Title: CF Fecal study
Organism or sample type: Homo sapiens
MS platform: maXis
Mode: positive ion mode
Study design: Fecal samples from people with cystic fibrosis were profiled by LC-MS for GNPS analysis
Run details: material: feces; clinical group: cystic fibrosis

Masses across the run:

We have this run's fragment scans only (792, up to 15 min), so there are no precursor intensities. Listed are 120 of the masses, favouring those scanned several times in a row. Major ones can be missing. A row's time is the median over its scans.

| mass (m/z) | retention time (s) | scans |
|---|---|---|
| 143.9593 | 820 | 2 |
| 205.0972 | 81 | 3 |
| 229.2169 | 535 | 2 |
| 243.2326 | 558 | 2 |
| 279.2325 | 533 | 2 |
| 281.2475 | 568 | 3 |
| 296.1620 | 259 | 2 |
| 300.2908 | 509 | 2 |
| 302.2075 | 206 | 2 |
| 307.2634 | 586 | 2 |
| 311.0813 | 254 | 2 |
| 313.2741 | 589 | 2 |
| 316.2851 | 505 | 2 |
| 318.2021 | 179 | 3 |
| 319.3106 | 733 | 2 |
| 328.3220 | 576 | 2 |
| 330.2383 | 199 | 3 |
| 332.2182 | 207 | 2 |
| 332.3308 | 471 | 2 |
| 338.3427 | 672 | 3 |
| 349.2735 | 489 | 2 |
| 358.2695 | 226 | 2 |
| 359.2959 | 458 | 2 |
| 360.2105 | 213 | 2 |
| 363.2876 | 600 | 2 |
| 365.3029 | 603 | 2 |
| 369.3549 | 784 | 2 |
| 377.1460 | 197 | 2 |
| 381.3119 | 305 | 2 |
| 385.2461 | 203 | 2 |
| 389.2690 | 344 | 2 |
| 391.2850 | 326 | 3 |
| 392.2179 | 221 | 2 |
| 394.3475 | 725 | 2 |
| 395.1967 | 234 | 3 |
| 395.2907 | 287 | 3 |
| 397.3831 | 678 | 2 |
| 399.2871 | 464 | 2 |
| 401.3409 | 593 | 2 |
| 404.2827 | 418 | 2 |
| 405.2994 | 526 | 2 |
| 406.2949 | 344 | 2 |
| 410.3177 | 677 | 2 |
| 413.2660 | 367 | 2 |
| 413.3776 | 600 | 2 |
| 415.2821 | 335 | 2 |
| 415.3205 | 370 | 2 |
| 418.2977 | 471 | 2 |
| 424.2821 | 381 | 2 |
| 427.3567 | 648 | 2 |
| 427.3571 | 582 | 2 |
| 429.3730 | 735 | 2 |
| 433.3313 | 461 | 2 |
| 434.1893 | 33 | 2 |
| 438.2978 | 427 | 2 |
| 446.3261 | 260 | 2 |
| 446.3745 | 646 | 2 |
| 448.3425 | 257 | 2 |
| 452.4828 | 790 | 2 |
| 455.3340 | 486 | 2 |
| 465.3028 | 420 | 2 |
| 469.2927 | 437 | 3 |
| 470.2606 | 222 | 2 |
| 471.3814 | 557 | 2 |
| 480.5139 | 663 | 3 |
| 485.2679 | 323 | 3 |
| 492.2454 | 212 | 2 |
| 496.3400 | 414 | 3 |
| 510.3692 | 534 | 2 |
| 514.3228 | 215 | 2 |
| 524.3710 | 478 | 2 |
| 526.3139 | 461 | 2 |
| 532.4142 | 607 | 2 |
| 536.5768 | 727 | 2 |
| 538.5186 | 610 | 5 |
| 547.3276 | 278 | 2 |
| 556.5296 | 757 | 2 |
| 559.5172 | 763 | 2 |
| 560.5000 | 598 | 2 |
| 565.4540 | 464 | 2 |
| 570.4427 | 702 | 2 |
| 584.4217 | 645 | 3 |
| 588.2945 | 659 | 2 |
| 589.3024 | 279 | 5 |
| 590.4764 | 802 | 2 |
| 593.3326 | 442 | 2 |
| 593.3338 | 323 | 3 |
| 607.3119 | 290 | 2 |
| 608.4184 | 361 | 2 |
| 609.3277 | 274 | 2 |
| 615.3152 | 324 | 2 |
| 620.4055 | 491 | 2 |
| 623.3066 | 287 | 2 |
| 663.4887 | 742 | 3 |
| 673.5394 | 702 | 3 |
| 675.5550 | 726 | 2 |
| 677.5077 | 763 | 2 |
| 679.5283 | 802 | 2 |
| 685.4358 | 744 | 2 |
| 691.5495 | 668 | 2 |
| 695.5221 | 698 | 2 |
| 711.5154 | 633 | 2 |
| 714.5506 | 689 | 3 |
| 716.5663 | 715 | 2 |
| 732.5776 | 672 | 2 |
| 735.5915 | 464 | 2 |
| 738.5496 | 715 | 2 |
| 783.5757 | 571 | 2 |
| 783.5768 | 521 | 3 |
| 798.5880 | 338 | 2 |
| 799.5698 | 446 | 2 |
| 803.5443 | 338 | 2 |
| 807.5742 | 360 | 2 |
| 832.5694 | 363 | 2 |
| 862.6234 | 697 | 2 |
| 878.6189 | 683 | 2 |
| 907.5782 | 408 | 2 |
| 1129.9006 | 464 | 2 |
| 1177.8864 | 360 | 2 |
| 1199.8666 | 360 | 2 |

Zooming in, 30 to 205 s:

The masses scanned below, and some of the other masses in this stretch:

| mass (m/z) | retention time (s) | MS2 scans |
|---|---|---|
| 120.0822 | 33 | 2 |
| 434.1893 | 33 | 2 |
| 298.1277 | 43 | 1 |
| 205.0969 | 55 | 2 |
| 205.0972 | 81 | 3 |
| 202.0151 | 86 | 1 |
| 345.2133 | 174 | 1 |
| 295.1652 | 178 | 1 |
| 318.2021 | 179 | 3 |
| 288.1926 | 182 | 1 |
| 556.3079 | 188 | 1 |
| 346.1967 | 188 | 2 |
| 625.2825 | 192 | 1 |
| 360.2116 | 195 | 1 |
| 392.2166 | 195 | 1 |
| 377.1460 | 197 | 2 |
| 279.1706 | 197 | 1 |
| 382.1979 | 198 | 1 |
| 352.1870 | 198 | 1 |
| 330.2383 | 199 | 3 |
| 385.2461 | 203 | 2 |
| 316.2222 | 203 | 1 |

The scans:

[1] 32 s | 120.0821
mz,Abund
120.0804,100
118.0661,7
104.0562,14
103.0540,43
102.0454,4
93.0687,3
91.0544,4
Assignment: Fragments with one fitting formula: 103.0540 C8H7+, 91.0544 C7H7+. No formula scored well. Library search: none.

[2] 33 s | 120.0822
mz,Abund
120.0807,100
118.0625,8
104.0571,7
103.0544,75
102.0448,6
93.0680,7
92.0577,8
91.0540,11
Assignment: Losses from the precursor: NH3 to 103.0544. Fragments with one fitting formula: 103.0544 C8H7+, 91.0540 C7H7+. No formula scored well. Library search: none.

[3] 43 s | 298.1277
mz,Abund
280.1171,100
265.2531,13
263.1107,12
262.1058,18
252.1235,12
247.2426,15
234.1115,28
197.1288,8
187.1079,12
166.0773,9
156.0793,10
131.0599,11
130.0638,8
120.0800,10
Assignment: Likely formula C14H19NO6 ([M+H]+, ion C14H20NO6+). This scan alone may not settle the call. (p = 0.78).
Chance of each structure for C14H19NO6 [M+H]+:
- O=C(O)C(Cc1ccccc1)NCC1(O)OCC(O)C1O (0.17)
- O=C(O)C(Cc1ccccc1)NCC(=O)C(O)C(O)CO (0.14)
- other (0.69)
Assigned peaks:
- m/z 120.0800 C8H10N+
- m/z 234.1115 C13H16NO3+ (loss of CH2O2 + H2O)
- m/z 252.1235 C13H18NO4+ (loss of CH2O2)
- m/z 280.1171 C14H18NO5+ (loss of H2O)

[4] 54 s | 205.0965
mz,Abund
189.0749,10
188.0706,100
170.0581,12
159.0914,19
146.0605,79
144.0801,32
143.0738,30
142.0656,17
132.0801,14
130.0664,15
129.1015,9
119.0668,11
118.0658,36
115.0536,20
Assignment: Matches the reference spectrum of Tryptophan. Formula C11H12N2O2, ion [M+H]+, structure NC(Cc1c[nH]c2ccccc12)C(=O)O.
Assigned peaks:
- m/z 115.0536 C9H7+ (loss of C2H6N2O2)
- m/z 118.0658 C8H8N+ from *c1c[nH]c2ccccc12
- m/z 132.0801 C9H10N+ from *Cc1c[nH]c2ccccc12
- m/z 142.0656 C10H8N+ (loss of CH5NO2)
- m/z 143.0738 C10H9N+•
- m/z 144.0801 C10H10N+ (loss of CH3NO2)
- m/z 146.0605 C9H8NO+ (loss of C2H5NO)
- m/z 159.0914 C10H11N2+ tryptophan immonium
- m/z 188.0706 C11H10NO2+ (loss of NH3)

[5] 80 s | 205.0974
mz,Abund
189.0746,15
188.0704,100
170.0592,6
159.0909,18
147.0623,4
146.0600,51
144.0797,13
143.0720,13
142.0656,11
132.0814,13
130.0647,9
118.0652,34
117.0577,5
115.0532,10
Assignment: Neutral formula C11H12N2O2 ([M+H]+); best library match Tryptophan, SMILES NC(Cc1c[nH]c2ccccc12)C(=O)O. Isomers are not excluded.
Assigned peaks:
- m/z 115.0532 C9H7+ (loss of C2H6N2O2)
- m/z 118.0652 C8H8N+ from *c1c[nH]c2ccccc12
- m/z 130.0647 C9H8N+ indolylmethyl (quinolinium)
- m/z 132.0814 C9H10N+ from *Cc1c[nH]c2ccccc12
- m/z 142.0656 C10H8N+ (loss of CH5NO2)
- m/z 143.0720 C10H9N+•
- m/z 146.0600 C9H8NO+ (loss of C2H5NO)
- m/z 159.0909 C10H11N2+ tryptophan immonium
- m/z 170.0592 C11H8NO+ (loss of H2O + NH3)
- m/z 188.0704 C11H10NO2+ (loss of NH3)

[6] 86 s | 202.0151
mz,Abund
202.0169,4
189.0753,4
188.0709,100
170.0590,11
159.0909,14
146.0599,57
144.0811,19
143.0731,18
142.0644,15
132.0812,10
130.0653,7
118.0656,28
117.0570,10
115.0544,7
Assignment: No formula scored well. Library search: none.

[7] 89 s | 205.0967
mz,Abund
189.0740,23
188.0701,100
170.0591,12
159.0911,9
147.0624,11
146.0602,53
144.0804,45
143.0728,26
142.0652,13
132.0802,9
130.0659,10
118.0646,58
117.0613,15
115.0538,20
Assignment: [M+H]+ of Tryptophan (C11H12N2O2); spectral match. NC(Cc1c[nH]c2ccccc12)C(=O)O No standard was run, so an isomer is possible.
Assigned peaks:
- m/z 115.0538 C9H7+ (loss of C2H6N2O2)
- m/z 118.0646 C8H8N+ from *c1c[nH]c2ccccc12
- m/z 130.0659 C9H8N+ indolylmethyl (quinolinium)
- m/z 132.0802 C9H10N+ from *Cc1c[nH]c2ccccc12
- m/z 142.0652 C10H8N+ (loss of CH5NO2)
- m/z 143.0728 C10H9N+•
- m/z 144.0804 C10H10N+ (loss of CH3NO2)
- m/z 146.0602 C9H8NO+ (loss of C2H5NO)
- m/z 159.0911 C10H11N2+ tryptophan immonium
- m/z 170.0591 C11H8NO+ (loss of H2O + NH3)
- m/z 188.0701 C11H10NO2+ (loss of NH3)

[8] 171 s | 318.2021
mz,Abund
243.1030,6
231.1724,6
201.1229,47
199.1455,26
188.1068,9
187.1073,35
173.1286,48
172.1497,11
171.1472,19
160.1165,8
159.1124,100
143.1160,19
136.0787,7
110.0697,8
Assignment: Likely formula C14H27N3O5 ([M+H]+, ion C14H28N3O5+). (p = 0.95).
Chance of each structure for C14H27N3O5 [M+H]+:
- Ser-Val-Leu, CC(C)CC(NC(=O)C(NC(=O)C(N)CO)C(C)C)C(=O)O (0.25)
- Ser-Val-Ile, CCC(C)C(NC(=O)C(NC(=O)C(N)CO)C(C)C)C(=O)O (0.12)
- other (0.63)
Assigned peaks:
- m/z 159.1124 C7H15N2O2+
- m/z 173.1286 C8H17N2O2+
- m/z 187.1073 C8H15N2O3+
- m/z 188.1068 C12H14NO+
- m/z 201.1229 C9H17N2O3+

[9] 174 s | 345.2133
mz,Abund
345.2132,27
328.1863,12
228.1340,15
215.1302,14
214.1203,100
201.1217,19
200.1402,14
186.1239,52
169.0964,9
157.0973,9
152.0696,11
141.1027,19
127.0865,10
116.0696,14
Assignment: Ion formula probably C15H29N4O5+. (p = 0.52).
Chance of each structure for C15H28N4O5 [M+H]+:
- Asn-Val-Leu, CC(C)CC(NC(=O)C(NC(=O)C(N)CC(N)=O)C(C)C)C(=O)O (0.15)
- Asn-Val-Ile, CCC(C)C(NC(=O)C(NC(=O)C(N)CC(N)=O)C(C)C)C(=O)O (0.08)
- Val-Asn-Ile, CCC(C)C(NC(=O)C(CC(N)=O)NC(=O)C(N)C(C)C)C(=O)O (0.06)
- Val-Asn-Leu, CC(C)CC(NC(=O)C(CC(N)=O)NC(=O)C(N)C(C)C)C(=O)O (0.03)
- other (0.68)
Assigned peaks:
- m/z 116.0696 C5H10NO2+
- m/z 127.0865 C6H11N2O+
- m/z 141.1027 C7H13N2O+
- m/z 152.0696 C8H10NO2+
- m/z 157.0973 C7H13N2O2+
- m/z 169.0964 C8H13N2O2+
- m/z 186.1239 C8H16N3O2+
- m/z 215.1302 C14H17NO+•
- m/z 228.1340 C10H18N3O3+
- m/z 328.1863 C15H26N3O5+ (loss of NH3)
- m/z 345.2132 C15H29N4O5+ (precursor)

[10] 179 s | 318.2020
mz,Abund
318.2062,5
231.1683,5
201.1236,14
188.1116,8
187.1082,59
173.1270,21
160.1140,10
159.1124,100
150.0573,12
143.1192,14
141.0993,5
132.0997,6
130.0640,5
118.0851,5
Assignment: Likely formula C14H27N3O5 ([M+H]+, ion C14H28N3O5+). This scan alone may not settle the call. (p = 0.73).
Chance of each structure for C14H27N3O5 [M+H]+:
- Val-Ser-Ile, CCC(C)C(NC(=O)C(CO)NC(=O)C(N)C(C)C)C(=O)O (0.05)
- Ser-Val-Ile, CCC(C)C(NC(=O)C(NC(=O)C(N)CO)C(C)C)C(=O)O (0.04)
- Ser-Val-Leu, CC(C)CC(NC(=O)C(NC(=O)C(N)CO)C(C)C)C(=O)O (0.03)
- other (0.88)
Assigned peaks:
- m/z 159.1124 C7H15N2O2+
- m/z 187.1082 C8H15N2O3+
- m/z 201.1236 C9H17N2O3+

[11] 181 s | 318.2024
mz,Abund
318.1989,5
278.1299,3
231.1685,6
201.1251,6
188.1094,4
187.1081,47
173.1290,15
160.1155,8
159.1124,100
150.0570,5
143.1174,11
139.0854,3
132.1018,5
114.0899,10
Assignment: Likely formula C14H27N3O5 ([M+H]+, ion C14H28N3O5+). (p = 0.98).
Chance of each structure for C14H27N3O5 [M+H]+:
- Ser-Val-Leu, CC(C)CC(NC(=O)C(NC(=O)C(N)CO)C(C)C)C(=O)O (0.25)
- Ser-Val-Ile, CCC(C)C(NC(=O)C(NC(=O)C(N)CO)C(C)C)C(=O)O (0.12)
- other (0.63)
Assigned peaks:
- m/z 132.1018 C6H14NO2+
- m/z 143.1174 C7H15N2O+
- m/z 159.1124 C7H15N2O2+
- m/z 173.1290 C8H17N2O2+
- m/z 187.1081 C8H15N2O3+
- m/z 318.1989 C14H28N3O5+ (precursor)

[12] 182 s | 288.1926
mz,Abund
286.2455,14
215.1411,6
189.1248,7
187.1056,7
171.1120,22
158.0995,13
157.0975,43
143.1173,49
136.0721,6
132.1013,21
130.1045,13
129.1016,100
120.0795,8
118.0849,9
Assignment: Likely formula C13H25N3O4 ([M+H]+, ion C13H26N3O4+). (p = 0.96).
Assigned peaks:
- m/z 129.1016 C6H13N2O+
- m/z 132.1013 C6H14NO2+
- m/z 136.0721 C3H10N3O3+
- m/z 143.1173 C7H15N2O+
- m/z 157.0975 C7H13N2O2+
- m/z 171.1120 C8H15N2O2+

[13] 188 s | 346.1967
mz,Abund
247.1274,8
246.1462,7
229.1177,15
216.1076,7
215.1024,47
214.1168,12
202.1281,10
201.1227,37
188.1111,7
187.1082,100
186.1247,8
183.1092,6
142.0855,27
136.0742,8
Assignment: Likely formula C15H27N3O6 ([M+H]+, ion C15H28N3O6+). (p = 0.95).
Chance of each structure for C15H27N3O6 [M+H]+:
- Asp-Val-Ile, CCC(C)C(NC(=O)C(NC(=O)C(N)CC(=O)O)C(C)C)C(=O)O (0.04)
- Asp-Val-Leu, CC(C)CC(NC(=O)C(NC(=O)C(N)CC(=O)O)C(C)C)C(=O)O (0.04)
- Val-Asp-Ile, CCC(C)C(NC(=O)C(CC(=O)O)NC(=O)C(N)C(C)C)C(=O)O (0.04)
- other (0.88)
Assigned peaks:
- m/z 142.0855 C7H12NO2+
- m/z 187.1082 C8H15N2O3+
- m/z 201.1227 C9H17N2O3+
- m/z 215.1024 C9H15N2O4+
- m/z 229.1177 C10H17N2O4+

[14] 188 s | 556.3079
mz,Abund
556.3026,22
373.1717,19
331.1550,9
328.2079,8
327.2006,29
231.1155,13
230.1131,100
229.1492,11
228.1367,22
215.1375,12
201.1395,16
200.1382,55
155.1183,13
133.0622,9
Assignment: Likely formula C24H41N7O8 ([M+H]+, ion C24H42N7O8+). (p = 0.95).
Chance of each structure for C24H41N7O8 [M+H]+:
- CCC(C)C(NC(=O)C(N)CC(N)=O)C(=O)NC(C(=O)N1CCCC1C(=O)NC(CC(N)=O)C(=O)O)C(C)C (in silico) (0.14)
- CC(C)CC(NC(=O)C(N)CC(N)=O)C(=O)NC(C(=O)N1CCCC1C(=O)NC(CC(N)=O)C(=O)O)C(C)C (in silico) (0.05)
- CC(NC(=O)CN)C(=O)NC(C(=O)NC(C(=O)N1CCCC1C(=O)NC(CC(N)=O)C(=O)O)C(C)C)C(C)C (0.04)
- other (0.77)
Assigned peaks:
- m/z 155.1183 C8H15N2O+
- m/z 228.1367 C13H16N4+•
- m/z 230.1131 C9H16N3O4+
- m/z 327.2006 C14H31O8+
- m/z 331.1550 C19H23O5+
- m/z 373.1717 C15H25N4O7+
- m/z 556.3026 C24H42N7O8+ (precursor)

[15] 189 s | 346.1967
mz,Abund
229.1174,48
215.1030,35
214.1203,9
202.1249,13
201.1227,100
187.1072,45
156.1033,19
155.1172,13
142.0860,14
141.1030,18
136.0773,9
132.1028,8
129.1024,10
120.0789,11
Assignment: Likely formula C15H27N3O6 ([M+H]+, ion C15H28N3O6+). (p = 0.74).
Chance of each structure for C15H27N3O6 [M+H]+:
- Leu-Asp-Val, CC(C)CC(N)C(=O)NC(CC(=O)O)C(=O)NC(C(=O)O)C(C)C (0.23)
- Ile-Asp-Val, CCC(C)C(N)C(=O)NC(CC(=O)O)C(=O)NC(C(=O)O)C(C)C (0.07)
- Val-Asp-Ile, CCC(C)C(NC(=O)C(CC(=O)O)NC(=O)C(N)C(C)C)C(=O)O (0.05)
- Asp-Ile-Val, CCC(C)C(NC(=O)C(N)CC(=O)O)C(=O)NC(C(=O)O)C(C)C (0.04)
- Asp-Leu-Val, CC(C)CC(NC(=O)C(N)CC(=O)O)C(=O)NC(C(=O)O)C(C)C (0.04)
- other (0.57)
Assigned peaks:
- m/z 129.1024 C6H13N2O+
- m/z 132.1028 C6H14NO2+
- m/z 141.1030 C7H13N2O+
- m/z 142.0860 C7H12NO2+
- m/z 155.1172 C8H15N2O+
- m/z 187.1072 C8H15N2O3+
- m/z 201.1227 C9H17N2O3+
- m/z 215.1030 C9H15N2O4+
- m/z 229.1174 C10H17N2O4+

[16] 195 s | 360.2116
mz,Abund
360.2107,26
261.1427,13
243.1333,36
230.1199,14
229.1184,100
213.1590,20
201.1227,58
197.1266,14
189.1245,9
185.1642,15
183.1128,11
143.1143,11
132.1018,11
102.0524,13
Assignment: Fragments with one fitting formula: 132.1018 C6H14NO2+. Ranked ion formulas (unconfirmed): C16H30N3O6+, score 0.08. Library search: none.

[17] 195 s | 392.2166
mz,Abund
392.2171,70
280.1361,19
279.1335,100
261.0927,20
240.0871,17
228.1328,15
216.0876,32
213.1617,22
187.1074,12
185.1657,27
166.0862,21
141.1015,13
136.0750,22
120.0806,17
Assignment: Fragments with one fitting formula: 120.0806 C8H10N+. Often a marker: 120.0806 (phenylalanine immonium); isomers are possible. No formula scored well. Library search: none.

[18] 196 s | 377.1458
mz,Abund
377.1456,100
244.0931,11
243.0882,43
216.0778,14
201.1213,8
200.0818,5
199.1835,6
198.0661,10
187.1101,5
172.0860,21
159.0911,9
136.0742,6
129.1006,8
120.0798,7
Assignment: [M+H]+ of C17H20N4O6: Riboflavin, Cc1cc2nc3c(=O)[nH]c(=O)nc-3n(CC(O)C(O)C(O)CO)c2cc1C, or an isomer much like it. (p = 0.97). Class: Pteridines and derivatives.
Chance of each structure for C17H20N4O6 [M+H]+:
- Riboflavin, Cc1cc2nc3c(=O)[nH]c(=O)nc-3n(CC(O)C(O)C(O)CO)c2cc1C (0.48)
- Cc1cc2nc(-c3nnco3)c(=O)n(CC(O)C(O)C(O)CO)c2cc1C (0.12)
- Cc1cc2nc3[nH]c(=O)n(CC(O)C(O)C(O)CO)c(=O)c3nc2cc1C (0.09)
- Cc1cccc2c1nc1c(=O)n(C)c(=O)nc-1n2CC(O)C(O)C(O)CO (0.05)
- other (0.26)
Assigned peaks:
- m/z 120.0798 C8H10N+
- m/z 136.0742 C6H8N4+•
- m/z 159.0911 C10H11N2+
- m/z 172.0860 C10H10N3+
- m/z 187.1101 C11H13N3+•
- m/z 198.0661 C11H8N3O+
- m/z 200.0818 C11H10N3O+
- m/z 216.0778 C13H12O3+•
- m/z 243.0882 C12H11N4O2+
- m/z 377.1456 C17H21N4O6+ (precursor)

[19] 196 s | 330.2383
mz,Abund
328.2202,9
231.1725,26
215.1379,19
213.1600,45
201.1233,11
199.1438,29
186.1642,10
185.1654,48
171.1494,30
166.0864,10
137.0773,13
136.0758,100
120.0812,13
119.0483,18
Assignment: Likely formula C16H31N3O4 ([M+H]+, ion C16H32N3O4+). (p = 0.74).
Assigned peaks:
- m/z 119.0483 C8H7O+
- m/z 120.0812 C8H10N+
- m/z 136.0758 C8H10NO+
- m/z 166.0864 C9H12NO2+
- m/z 171.1494 C9H19N2O+
- m/z 185.1654 C10H21N2O+
- m/z 199.1438 C10H19N2O2+
- m/z 201.1233 C9H17N2O3+
- m/z 213.1600 C11H21N2O2+
- m/z 231.1725 C14H21N3+•

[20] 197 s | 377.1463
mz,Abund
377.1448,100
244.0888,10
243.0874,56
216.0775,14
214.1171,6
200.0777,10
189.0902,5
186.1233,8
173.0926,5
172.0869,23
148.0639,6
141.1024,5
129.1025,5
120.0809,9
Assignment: Tentatively Riboflavin, Cc1cc2nc3c(=O)[nH]c(=O)nc-3n(CC(O)C(O)C(O)CO)c2cc1C (C17H20N4O6, [M+H]+). (p = 0.69).
Chance of each structure for C17H20N4O6 [M+H]+:
- Riboflavin, Cc1cc2nc3c(=O)[nH]c(=O)nc-3n(CC(O)C(O)C(O)CO)c2cc1C (0.69)
- Cc1cc2nc(-c3nnco3)c(=O)n(CC(O)C(O)C(O)CO)c2cc1C (0.07)
- Cc1cc2nc3[nH]c(=O)n(CC(O)C(O)C(O)CO)c(=O)c3nc2cc1C (0.05)
- Cc1cccc2c1nc1c(=O)n(C)c(=O)nc-1n2CC(O)C(O)C(O)CO (0.05)
- other (0.14)
Assigned peaks:
- m/z 120.0809 C8H10N+
- m/z 129.1025 C6H13N2O+
- m/z 141.1024 C7H13N2O+
- m/z 148.0639 C8H8N2O+•
- m/z 172.0869 C10H10N3+
- m/z 186.1233 C8H16N3O2+
- m/z 189.0902 C12H13O2+
- m/z 216.0775 C11H10N3O2+
- m/z 243.0874 C12H11N4O2+
- m/z 377.1448 C17H21N4O6+ (precursor)

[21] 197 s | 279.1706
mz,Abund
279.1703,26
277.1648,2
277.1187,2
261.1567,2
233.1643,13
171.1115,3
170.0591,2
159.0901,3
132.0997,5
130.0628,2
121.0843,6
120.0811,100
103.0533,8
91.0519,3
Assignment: Likely formula C15H22N2O3 ([M+H]+, ion C15H23N2O3+). This scan alone may not settle the call. (p = 0.90).
Assigned peaks:
- m/z 103.0533 C8H7+
- m/z 120.0811 C8H10N+
- m/z 233.1643 C14H21N2O+ (loss of CH2O2)

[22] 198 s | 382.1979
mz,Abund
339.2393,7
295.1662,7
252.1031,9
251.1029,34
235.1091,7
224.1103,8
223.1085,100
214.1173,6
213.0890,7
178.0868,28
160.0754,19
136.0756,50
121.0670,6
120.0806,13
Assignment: [M+H]+ of C18H27N3O6; a weak lead is Ser-Tyr-Ile, CCC(C)C(NC(=O)C(Cc1ccc(O)cc1)NC(=O)C(N)CO)C(=O)O or something close to it. (p = 0.51).
Chance of each structure for C18H27N3O6 [M+H]+:
- Ser-Tyr-Ile, CCC(C)C(NC(=O)C(Cc1ccc(O)cc1)NC(=O)C(N)CO)C(=O)O (0.16)
- Ser-Tyr-Leu, CC(C)CC(NC(=O)C(Cc1ccc(O)cc1)NC(=O)C(N)CO)C(=O)O (0.13)
- other (0.71)
Assigned peaks:
- m/z 120.0806 C8H10N+
- m/z 136.0756 C8H10NO+
- m/z 160.0754 C10H10NO+
- m/z 178.0868 C10H12NO2+
- m/z 223.1085 C11H15N2O3+
- m/z 251.1029 C12H15N2O4+
- m/z 295.1662 C15H23N2O4+ (loss of C3H5NO2)

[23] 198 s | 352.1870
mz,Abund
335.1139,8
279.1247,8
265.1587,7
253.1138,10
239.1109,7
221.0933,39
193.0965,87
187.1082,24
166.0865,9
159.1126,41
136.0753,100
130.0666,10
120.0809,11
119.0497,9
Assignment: Likely formula C17H25N3O5 ([M+H]+, ion C17H26N3O5+). (p = 0.94).
Chance of each structure for C17H25N3O5 [M+H]+:
- Gly-Tyr-Ile, CCC(C)C(NC(=O)C(Cc1ccc(O)cc1)NC(=O)CN)C(=O)O (0.11)
- Gly-Tyr-Leu, CC(C)CC(NC(=O)C(Cc1ccc(O)cc1)NC(=O)CN)C(=O)O (0.10)
- other (0.79)
Assigned peaks:
- m/z 119.0497 C8H7O+
- m/z 120.0809 C8H10N+
- m/z 136.0753 C8H10NO+
- m/z 159.1126 C7H15N2O2+
- m/z 166.0865 C9H12NO2+
- m/z 187.1082 C8H15N2O3+
- m/z 193.0965 C10H13N2O2+

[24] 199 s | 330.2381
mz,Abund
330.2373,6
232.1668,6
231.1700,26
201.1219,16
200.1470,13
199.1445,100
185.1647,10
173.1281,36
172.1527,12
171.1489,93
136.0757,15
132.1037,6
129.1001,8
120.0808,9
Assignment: Likely formula C16H31N3O4 ([M+H]+, ion C16H32N3O4+). (p = 0.98).
Chance of each structure for C16H31N3O4 [M+H]+:
- Val-Val-Ile, CCC(C)C(NC(=O)C(NC(=O)C(N)C(C)C)C(C)C)C(=O)O (0.16)
- Val-Val-Leu, CC(C)CC(NC(=O)C(NC(=O)C(N)C(C)C)C(C)C)C(=O)O (0.12)
- other (0.72)
Assigned peaks:
- m/z 120.0808 C8H10N+
- m/z 136.0757 C8H10NO+
- m/z 171.1489 C9H19N2O+
- m/z 173.1281 C8H17N2O2+
- m/z 185.1647 C10H21N2O+
- m/z 199.1445 C10H19N2O2+
- m/z 231.1700 C11H23N2O3+ (loss of C5H9NO)
- m/z 330.2373 C16H32N3O4+ (precursor)

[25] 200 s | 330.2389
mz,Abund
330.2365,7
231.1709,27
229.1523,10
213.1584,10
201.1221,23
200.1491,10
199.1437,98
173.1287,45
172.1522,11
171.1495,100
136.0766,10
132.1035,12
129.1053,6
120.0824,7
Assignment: Ion formula probably C16H32N3O4+. This scan alone may not settle the call. (p = 0.75).
Chance of each structure for C16H31N3O4 [M+H]+:
- Val-Val-Ile, CCC(C)C(NC(=O)C(NC(=O)C(N)C(C)C)C(C)C)C(=O)O (0.09)
- Ile-Val-Val, CCC(C)C(N)C(=O)NC(C(=O)NC(C(=O)O)C(C)C)C(C)C (0.08)
- Leu-Val-Val, CC(C)CC(N)C(=O)NC(C(=O)NC(C(=O)O)C(C)C)C(C)C (0.05)
- other (0.78)
Assigned peaks:
- m/z 136.0766 C8H10NO+
- m/z 171.1495 C9H19N2O+
- m/z 173.1287 C8H17N2O2+
- m/z 199.1437 C10H19N2O2+
- m/z 231.1709 C11H23N2O3+ (loss of C5H9NO)
- m/z 330.2365 C16H32N3O4+ (precursor)

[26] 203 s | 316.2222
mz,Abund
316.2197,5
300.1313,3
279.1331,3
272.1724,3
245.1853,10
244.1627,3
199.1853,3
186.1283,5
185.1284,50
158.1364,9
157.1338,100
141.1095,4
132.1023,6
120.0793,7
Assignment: Likely formula C15H29N3O4 ([M+H]+, ion C15H30N3O4+). (p = 0.97).
Chance of each structure for C15H29N3O4 [M+H]+:
- Leu-Ala-Leu, CC(C)CC(N)C(=O)NC(C)C(=O)NC(CC(C)C)C(=O)O (0.06)
- Ala-Ile-Ile, CCC(C)C(NC(=O)C(NC(=O)C(C)N)C(C)CC)C(=O)O (0.03)
- Ala-Leu-Ile, CCC(C)C(NC(=O)C(CC(C)C)NC(=O)C(C)N)C(=O)O (0.03)
- other (0.88)
Assigned peaks:
- m/z 132.1023 C6H14NO2+
- m/z 157.1338 C8H17N2O+
- m/z 185.1284 C9H17N2O2+
- m/z 186.1283 C13H16N+
- m/z 245.1853 C12H25N2O3+ (loss of C3H5NO)
- m/z 316.2197 C15H30N3O4+ (precursor)

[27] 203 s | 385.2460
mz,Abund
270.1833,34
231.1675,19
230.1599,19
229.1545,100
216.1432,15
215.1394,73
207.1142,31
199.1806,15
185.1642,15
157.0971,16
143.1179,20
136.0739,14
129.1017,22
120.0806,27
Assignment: Fragments with one fitting formula: 157.0971 C7H13N2O2+, 143.1179 C7H15N2O+, 120.0806 C8H10N+. Often a marker: 120.0806 (phenylalanine immonium); isomers are possible. No formula scored well. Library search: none.

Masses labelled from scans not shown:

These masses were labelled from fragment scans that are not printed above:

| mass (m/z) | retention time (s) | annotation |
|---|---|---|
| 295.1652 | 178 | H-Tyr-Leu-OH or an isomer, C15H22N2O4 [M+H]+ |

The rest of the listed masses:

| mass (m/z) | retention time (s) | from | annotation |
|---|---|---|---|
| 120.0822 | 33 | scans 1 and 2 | no label |
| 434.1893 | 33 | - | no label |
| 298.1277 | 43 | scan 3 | probably C14H19NO6 [M+H]+ |
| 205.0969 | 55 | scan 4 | putatively Tryptophan, C11H12N2O2 [M+H]+ |
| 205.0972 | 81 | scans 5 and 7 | putatively Tryptophan, C11H12N2O2 [M+H]+ |
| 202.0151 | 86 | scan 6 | no label |
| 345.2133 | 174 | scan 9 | tentatively C15H29N4O5+ |
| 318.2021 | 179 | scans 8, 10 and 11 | probably C14H27N3O5 [M+H]+ |
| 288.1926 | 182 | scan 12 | probably C13H25N3O4 [M+H]+ |
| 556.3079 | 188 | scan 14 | probably C24H41N7O8 [M+H]+ |
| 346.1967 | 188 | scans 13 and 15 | probably C15H27N3O6 [M+H]+ |
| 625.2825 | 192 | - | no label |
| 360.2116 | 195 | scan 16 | no label |
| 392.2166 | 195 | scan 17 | no label |
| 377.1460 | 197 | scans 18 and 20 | Riboflavin or an isomer, C17H20N4O6 [M+H]+ |
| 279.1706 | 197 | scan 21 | probably C15H22N2O3 [M+H]+ |
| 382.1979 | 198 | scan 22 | tentatively Ser-Tyr-Ile or an isomer, C18H27N3O6 [M+H]+ |
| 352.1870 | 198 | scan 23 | probably C17H25N3O5 [M+H]+ |
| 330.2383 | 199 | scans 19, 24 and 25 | probably C16H31N3O4 [M+H]+ |
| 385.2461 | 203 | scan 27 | no label |
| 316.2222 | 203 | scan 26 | probably C15H29N3O4 [M+H]+ |